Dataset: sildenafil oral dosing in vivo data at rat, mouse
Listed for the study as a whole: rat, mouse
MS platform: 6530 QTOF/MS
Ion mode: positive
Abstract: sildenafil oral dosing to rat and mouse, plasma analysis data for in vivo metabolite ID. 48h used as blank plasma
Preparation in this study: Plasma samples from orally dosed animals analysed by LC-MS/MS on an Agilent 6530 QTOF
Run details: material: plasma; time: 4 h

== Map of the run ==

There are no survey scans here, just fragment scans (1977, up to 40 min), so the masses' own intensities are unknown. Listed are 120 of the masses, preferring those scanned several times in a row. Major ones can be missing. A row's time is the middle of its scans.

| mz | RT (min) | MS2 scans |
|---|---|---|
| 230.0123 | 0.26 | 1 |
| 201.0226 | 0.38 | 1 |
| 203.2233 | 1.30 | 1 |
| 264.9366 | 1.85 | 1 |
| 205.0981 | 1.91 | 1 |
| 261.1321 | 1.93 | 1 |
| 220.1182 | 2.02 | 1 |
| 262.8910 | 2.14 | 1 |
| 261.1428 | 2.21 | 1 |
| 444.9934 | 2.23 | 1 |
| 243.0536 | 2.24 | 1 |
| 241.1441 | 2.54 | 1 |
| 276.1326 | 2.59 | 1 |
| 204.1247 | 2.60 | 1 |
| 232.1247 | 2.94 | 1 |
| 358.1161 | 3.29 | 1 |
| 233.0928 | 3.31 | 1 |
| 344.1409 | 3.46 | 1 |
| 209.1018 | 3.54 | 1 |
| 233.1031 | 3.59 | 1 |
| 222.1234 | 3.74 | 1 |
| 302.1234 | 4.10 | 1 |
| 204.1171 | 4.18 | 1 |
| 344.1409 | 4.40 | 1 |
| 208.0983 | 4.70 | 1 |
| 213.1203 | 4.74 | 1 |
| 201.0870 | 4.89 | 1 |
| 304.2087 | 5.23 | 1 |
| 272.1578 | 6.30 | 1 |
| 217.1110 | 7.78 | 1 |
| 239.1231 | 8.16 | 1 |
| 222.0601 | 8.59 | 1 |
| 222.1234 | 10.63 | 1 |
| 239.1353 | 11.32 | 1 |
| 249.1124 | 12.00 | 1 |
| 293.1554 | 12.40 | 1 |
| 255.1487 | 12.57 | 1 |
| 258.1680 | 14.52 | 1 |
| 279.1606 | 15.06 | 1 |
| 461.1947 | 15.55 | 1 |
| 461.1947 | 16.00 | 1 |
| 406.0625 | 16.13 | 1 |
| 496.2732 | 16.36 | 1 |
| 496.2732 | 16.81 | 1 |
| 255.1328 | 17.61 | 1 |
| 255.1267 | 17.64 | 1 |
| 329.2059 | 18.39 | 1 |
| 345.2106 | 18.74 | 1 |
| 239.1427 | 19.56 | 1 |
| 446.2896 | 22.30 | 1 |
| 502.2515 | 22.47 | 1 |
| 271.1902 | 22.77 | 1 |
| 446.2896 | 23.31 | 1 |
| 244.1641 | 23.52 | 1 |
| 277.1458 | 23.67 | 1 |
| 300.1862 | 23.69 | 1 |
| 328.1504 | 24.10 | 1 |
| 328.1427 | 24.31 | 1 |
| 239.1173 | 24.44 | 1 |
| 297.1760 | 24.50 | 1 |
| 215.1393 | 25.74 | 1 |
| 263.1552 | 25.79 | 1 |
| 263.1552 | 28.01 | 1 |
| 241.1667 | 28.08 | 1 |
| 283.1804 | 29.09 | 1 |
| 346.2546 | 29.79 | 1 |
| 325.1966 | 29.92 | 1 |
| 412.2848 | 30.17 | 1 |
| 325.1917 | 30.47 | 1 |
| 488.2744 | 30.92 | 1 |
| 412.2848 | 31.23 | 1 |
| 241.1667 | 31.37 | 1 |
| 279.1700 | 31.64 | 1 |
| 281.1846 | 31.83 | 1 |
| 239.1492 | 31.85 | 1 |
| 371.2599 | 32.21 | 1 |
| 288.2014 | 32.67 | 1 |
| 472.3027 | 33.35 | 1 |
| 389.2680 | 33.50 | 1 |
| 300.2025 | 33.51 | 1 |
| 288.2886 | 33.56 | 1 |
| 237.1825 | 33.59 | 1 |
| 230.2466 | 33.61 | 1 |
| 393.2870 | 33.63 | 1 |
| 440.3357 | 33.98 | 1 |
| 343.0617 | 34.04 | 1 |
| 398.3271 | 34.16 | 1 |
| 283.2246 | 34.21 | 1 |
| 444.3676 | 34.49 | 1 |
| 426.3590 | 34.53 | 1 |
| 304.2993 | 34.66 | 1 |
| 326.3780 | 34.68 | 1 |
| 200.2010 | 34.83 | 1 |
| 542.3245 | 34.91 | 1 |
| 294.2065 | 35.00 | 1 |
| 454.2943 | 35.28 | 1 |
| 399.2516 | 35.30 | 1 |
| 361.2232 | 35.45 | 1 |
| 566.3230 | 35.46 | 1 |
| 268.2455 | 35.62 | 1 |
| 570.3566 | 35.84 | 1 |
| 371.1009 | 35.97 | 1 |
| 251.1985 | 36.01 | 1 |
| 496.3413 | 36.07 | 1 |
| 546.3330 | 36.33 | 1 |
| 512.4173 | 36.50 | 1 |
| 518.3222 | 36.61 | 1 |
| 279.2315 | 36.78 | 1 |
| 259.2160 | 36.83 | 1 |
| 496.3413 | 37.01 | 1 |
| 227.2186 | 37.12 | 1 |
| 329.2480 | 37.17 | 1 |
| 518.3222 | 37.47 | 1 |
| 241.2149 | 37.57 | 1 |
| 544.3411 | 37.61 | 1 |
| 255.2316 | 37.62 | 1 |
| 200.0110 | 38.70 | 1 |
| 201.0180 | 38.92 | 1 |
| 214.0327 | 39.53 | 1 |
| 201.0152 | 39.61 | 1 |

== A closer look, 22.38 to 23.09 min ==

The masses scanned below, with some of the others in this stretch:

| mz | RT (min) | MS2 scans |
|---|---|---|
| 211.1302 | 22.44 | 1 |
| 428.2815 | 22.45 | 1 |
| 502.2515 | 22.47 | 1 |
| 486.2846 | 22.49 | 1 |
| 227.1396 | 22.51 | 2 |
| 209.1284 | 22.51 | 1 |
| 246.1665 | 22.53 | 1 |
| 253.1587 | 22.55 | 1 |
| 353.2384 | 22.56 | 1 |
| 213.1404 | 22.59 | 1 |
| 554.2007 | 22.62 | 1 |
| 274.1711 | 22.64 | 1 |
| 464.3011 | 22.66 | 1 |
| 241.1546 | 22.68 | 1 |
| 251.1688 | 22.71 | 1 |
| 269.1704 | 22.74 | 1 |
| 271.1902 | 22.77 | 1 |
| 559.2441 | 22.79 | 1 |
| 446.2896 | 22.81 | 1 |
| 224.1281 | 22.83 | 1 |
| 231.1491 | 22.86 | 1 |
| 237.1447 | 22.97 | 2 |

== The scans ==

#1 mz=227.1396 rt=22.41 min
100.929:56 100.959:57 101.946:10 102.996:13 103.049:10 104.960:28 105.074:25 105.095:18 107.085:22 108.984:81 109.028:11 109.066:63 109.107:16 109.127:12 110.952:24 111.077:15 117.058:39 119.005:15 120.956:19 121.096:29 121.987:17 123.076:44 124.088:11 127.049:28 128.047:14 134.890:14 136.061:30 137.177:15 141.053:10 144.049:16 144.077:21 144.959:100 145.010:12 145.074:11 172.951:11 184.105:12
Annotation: Low-mass fragments fit 121.096 C4H13N2O2+, 109.066 C7H9O+, 103.049 C3H7N2O2+. No formula scored well. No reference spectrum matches.

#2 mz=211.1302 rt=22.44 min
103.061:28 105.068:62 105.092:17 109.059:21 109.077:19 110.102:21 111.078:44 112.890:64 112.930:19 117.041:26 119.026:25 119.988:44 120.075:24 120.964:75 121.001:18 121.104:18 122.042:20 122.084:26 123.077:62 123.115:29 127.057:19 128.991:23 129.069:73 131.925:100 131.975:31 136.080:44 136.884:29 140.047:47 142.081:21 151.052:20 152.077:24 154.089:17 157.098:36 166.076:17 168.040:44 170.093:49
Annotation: Precursor loses 3 H2O to 157.098. Low-mass fragments fit 105.092 C5H13O2+. No formula scored well. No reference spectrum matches.

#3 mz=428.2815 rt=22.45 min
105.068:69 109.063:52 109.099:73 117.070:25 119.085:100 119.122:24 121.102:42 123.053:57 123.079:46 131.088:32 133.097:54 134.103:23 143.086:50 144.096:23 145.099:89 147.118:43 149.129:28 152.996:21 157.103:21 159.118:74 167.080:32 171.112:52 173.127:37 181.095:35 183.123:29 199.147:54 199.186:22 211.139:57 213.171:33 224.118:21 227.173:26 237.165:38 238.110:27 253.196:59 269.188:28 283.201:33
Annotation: Tentative composition C26H38NO4+. This ion alone may not settle the call. Much of the strong signal is not assigned to this ion.

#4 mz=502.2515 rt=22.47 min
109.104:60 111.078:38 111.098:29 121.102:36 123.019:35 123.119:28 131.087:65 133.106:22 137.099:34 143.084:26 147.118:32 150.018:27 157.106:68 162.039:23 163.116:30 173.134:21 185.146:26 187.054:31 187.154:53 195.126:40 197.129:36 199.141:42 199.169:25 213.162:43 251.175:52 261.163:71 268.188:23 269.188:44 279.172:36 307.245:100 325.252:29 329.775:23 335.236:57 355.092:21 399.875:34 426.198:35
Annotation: Low-mass fragments fit 173.134 C13H17+, 121.102 C9H13+. No formula scored well. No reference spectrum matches.

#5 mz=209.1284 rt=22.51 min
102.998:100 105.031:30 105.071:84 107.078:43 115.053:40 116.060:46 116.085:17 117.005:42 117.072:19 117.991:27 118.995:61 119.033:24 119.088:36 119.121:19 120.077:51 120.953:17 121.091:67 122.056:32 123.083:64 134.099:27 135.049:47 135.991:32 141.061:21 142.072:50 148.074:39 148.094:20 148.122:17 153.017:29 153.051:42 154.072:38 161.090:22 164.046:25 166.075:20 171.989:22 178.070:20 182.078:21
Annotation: Tentative composition C11H17N2O2+. Much of the strong signal is not assigned to this ion.

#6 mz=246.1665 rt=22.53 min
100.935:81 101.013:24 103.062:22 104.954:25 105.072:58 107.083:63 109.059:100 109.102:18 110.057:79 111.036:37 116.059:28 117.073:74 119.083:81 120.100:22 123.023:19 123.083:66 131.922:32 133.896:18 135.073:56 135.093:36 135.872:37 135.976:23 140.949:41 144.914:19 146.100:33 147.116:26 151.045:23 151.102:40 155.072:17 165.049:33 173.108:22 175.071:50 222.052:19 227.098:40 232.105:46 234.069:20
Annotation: No formula scored well. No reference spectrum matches.

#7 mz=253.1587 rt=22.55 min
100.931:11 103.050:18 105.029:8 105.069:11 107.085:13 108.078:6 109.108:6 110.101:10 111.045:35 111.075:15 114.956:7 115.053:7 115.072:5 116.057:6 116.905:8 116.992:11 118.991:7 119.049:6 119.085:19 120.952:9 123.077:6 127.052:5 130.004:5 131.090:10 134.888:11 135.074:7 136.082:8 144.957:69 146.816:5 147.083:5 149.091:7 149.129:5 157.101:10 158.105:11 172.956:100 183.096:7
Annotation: Low-mass fragments fit 157.101 C12H13+, 107.085 C8H11+. No formula scored well. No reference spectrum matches.

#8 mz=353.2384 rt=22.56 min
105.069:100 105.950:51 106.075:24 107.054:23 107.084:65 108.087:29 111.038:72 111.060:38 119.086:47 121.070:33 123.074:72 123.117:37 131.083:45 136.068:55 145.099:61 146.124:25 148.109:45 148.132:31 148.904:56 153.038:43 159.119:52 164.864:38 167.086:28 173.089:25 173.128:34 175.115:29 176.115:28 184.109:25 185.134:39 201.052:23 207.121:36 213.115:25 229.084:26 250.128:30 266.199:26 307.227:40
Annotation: Low-mass fragments fit 148.132 C7H18NO2+, 123.117 C9H15+, 119.086 C9H11+. No formula scored well. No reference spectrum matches.

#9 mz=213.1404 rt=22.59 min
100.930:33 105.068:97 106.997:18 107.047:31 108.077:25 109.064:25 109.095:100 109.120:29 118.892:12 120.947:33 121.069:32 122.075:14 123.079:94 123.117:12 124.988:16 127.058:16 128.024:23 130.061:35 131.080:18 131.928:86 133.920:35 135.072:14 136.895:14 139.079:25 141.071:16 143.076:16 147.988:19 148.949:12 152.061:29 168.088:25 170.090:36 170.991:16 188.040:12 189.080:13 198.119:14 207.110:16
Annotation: Low-mass fragments fit 141.071 C11H9+, 123.117 C9H15+. No formula scored well. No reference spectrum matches.

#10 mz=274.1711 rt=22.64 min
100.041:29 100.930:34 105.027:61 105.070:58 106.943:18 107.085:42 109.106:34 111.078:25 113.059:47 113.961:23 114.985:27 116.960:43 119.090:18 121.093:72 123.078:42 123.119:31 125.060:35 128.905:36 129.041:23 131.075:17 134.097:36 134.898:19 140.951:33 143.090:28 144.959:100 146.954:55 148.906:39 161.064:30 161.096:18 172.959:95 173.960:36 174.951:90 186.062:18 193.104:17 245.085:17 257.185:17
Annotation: No formula scored well. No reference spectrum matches.

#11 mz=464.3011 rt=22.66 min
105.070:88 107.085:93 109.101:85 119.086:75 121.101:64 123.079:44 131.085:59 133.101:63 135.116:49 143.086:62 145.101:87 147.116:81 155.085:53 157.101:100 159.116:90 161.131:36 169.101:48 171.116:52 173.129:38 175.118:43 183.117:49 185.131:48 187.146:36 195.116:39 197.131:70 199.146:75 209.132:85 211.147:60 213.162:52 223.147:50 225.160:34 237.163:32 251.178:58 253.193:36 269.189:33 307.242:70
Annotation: Ion formula C26H42NO6+; adduct and structure open. (p = 1.00). Likely class: Steroids and steroid derivatives.
Peak assignments:
  105.070 = C8H9+
  107.085 = C8H11+
  109.101 = C8H13+
  119.086 = C9H11+
  121.101 = C9H13+
  131.085 = C10H11+
  133.101 = C10H13+
  135.116 = C10H15+
  143.086 = C11H11+
  145.101 = C11H13+
  147.116 = C11H15+
  155.085 = C12H11+
  157.101 = C12H13+
  159.116 = C12H15+
  169.101 = C13H13+
  171.116 = C13H15+
  183.117 = C14H15+
  195.116 = C15H15+
  197.131 = C15H17+
  209.132 = C16H17+
  211.147 = C16H19+
  213.162 = C16H21+
  223.147 = C17H19+
  237.163 = C18H21+
  251.178 = C19H23+
  269.189 = C19H25O+
  307.242 = C23H31+

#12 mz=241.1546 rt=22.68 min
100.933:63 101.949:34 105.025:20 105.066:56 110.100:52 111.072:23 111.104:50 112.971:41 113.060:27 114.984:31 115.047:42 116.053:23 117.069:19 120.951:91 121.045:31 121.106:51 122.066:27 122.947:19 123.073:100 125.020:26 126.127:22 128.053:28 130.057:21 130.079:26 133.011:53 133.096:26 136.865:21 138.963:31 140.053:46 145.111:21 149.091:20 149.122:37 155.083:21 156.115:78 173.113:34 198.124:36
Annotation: Tentative composition C12H21N2O3+. Much of the strong signal is not assigned to this ion.

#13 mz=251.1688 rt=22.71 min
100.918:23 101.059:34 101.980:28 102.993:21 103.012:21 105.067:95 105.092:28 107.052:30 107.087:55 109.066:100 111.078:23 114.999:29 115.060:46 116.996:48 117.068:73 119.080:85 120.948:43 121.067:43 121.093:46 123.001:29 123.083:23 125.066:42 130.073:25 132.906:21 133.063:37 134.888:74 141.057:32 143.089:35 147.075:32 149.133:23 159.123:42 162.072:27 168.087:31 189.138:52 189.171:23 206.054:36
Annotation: Low-mass fragments fit 119.080 C4H11N2O2+. No formula scored well. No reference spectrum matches.

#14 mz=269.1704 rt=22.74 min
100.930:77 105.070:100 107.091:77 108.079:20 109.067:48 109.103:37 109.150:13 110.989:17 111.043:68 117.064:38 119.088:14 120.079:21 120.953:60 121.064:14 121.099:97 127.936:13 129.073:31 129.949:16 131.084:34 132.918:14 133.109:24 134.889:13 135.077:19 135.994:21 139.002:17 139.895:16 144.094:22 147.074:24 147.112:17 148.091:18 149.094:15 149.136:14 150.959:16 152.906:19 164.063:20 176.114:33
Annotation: Low-mass fragments fit 147.112 C6H15N2O2+, 105.070 C8H9+. No formula scored well. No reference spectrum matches.

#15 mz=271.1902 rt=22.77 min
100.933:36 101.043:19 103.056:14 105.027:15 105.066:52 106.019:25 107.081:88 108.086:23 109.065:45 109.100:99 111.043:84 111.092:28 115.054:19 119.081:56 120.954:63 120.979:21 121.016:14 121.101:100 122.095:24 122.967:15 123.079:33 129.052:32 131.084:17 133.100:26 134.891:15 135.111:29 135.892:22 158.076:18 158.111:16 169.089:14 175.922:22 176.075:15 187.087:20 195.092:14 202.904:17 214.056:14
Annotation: Ion C15H27O4+, likely [M+H]+ of C15H26O4; structure open. Much of the strong signal is not assigned to this ion.

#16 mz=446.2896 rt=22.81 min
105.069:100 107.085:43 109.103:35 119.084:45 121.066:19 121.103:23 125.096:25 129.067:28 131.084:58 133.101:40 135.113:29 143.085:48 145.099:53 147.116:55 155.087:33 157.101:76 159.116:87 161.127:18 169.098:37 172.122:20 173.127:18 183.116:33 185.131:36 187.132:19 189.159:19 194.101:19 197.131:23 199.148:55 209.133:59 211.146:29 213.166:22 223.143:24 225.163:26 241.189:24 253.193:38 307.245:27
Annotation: Tentative composition C26H40NO5+. (p = 0.72).
Peak assignments:
  105.069 = C8H9+
  107.085 = C8H11+
  125.096 = C8H13O+
  133.101 = C10H13+
  143.085 = C11H11+
  147.116 = C11H15+
  157.101 = C12H13+
  159.116 = C12H15+
  183.116 = C14H15+
  185.131 = C14H17+
  187.132 = C10H19O3+
  194.101 = C7H16NO5+
  197.131 = C15H17+
  199.148 = C15H19+
  209.133 = C16H17+
  225.163 = C17H21+
  253.193 = C19H25+

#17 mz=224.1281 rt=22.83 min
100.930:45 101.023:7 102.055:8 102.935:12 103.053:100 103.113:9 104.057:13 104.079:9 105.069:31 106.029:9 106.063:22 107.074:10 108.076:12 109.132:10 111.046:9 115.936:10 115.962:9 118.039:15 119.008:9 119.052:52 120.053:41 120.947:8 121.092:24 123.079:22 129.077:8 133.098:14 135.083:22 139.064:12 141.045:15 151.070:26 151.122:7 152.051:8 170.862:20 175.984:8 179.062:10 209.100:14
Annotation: Ion formula C12H18NO3+; adduct and structure open. Much of the strong signal is not assigned to this ion.

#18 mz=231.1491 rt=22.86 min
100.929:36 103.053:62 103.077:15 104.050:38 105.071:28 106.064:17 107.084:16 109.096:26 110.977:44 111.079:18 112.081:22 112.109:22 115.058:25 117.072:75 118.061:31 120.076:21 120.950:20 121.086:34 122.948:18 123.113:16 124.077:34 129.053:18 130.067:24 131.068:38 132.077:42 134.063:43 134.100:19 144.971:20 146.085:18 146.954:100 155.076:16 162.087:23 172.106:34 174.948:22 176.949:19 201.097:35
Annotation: Tentative composition C14H19N2O+. Much of the strong signal is not assigned to this ion.

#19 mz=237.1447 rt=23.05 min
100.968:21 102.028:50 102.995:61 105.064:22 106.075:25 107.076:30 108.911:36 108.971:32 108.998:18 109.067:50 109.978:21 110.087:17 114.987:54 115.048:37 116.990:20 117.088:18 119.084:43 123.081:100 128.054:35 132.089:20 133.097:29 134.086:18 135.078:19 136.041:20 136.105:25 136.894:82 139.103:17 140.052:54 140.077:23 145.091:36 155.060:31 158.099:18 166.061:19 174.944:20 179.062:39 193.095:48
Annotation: Low-mass fragments fit 133.097 C5H13N2O2+. No formula scored well. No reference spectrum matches.

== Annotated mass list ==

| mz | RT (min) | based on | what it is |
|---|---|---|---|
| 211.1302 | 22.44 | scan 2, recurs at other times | not assigned (perhaps background, or a peak's tail) |
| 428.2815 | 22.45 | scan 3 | tentatively C26H38NO4+ (the spectrum may be mixed) |
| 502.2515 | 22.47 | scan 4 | not assigned |
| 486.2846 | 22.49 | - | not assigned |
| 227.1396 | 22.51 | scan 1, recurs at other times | not assigned (perhaps background, or a peak's tail) |
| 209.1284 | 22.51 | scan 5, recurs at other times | tentatively C11H17N2O2+ (the spectrum may be mixed) (perhaps background, or a peak's tail) |
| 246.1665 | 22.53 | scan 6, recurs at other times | not assigned (perhaps background, or a peak's tail) |
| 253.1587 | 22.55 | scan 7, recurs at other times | not assigned (perhaps background, or a peak's tail) |
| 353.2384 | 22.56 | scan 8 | not assigned |
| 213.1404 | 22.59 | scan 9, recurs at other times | not assigned (perhaps background, or a peak's tail) |
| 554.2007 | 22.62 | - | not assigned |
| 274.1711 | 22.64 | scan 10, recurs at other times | not assigned (perhaps background, or a peak's tail) |
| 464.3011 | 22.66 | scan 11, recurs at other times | C26H42NO6+ (perhaps background, or a peak's tail) |
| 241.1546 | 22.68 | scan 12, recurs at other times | tentatively C12H21N2O3+ (the spectrum may be mixed) (perhaps background, or a peak's tail) |
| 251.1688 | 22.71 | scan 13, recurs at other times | not assigned (perhaps background, or a peak's tail) |
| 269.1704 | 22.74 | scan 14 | not assigned |
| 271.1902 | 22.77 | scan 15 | probably C15H26O4 [M+H]+ (the spectrum may be mixed) |
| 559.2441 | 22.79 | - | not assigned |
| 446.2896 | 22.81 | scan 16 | tentatively C26H40NO5+ |
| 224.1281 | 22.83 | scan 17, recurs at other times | probably C12H18NO3+ (the spectrum may be mixed) (perhaps background, or a peak's tail) |
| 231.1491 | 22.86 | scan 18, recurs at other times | tentatively C14H19N2O+ (the spectrum may be mixed) (perhaps background, or a peak's tail) |
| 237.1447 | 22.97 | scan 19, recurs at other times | not assigned (perhaps background, or a peak's tail) |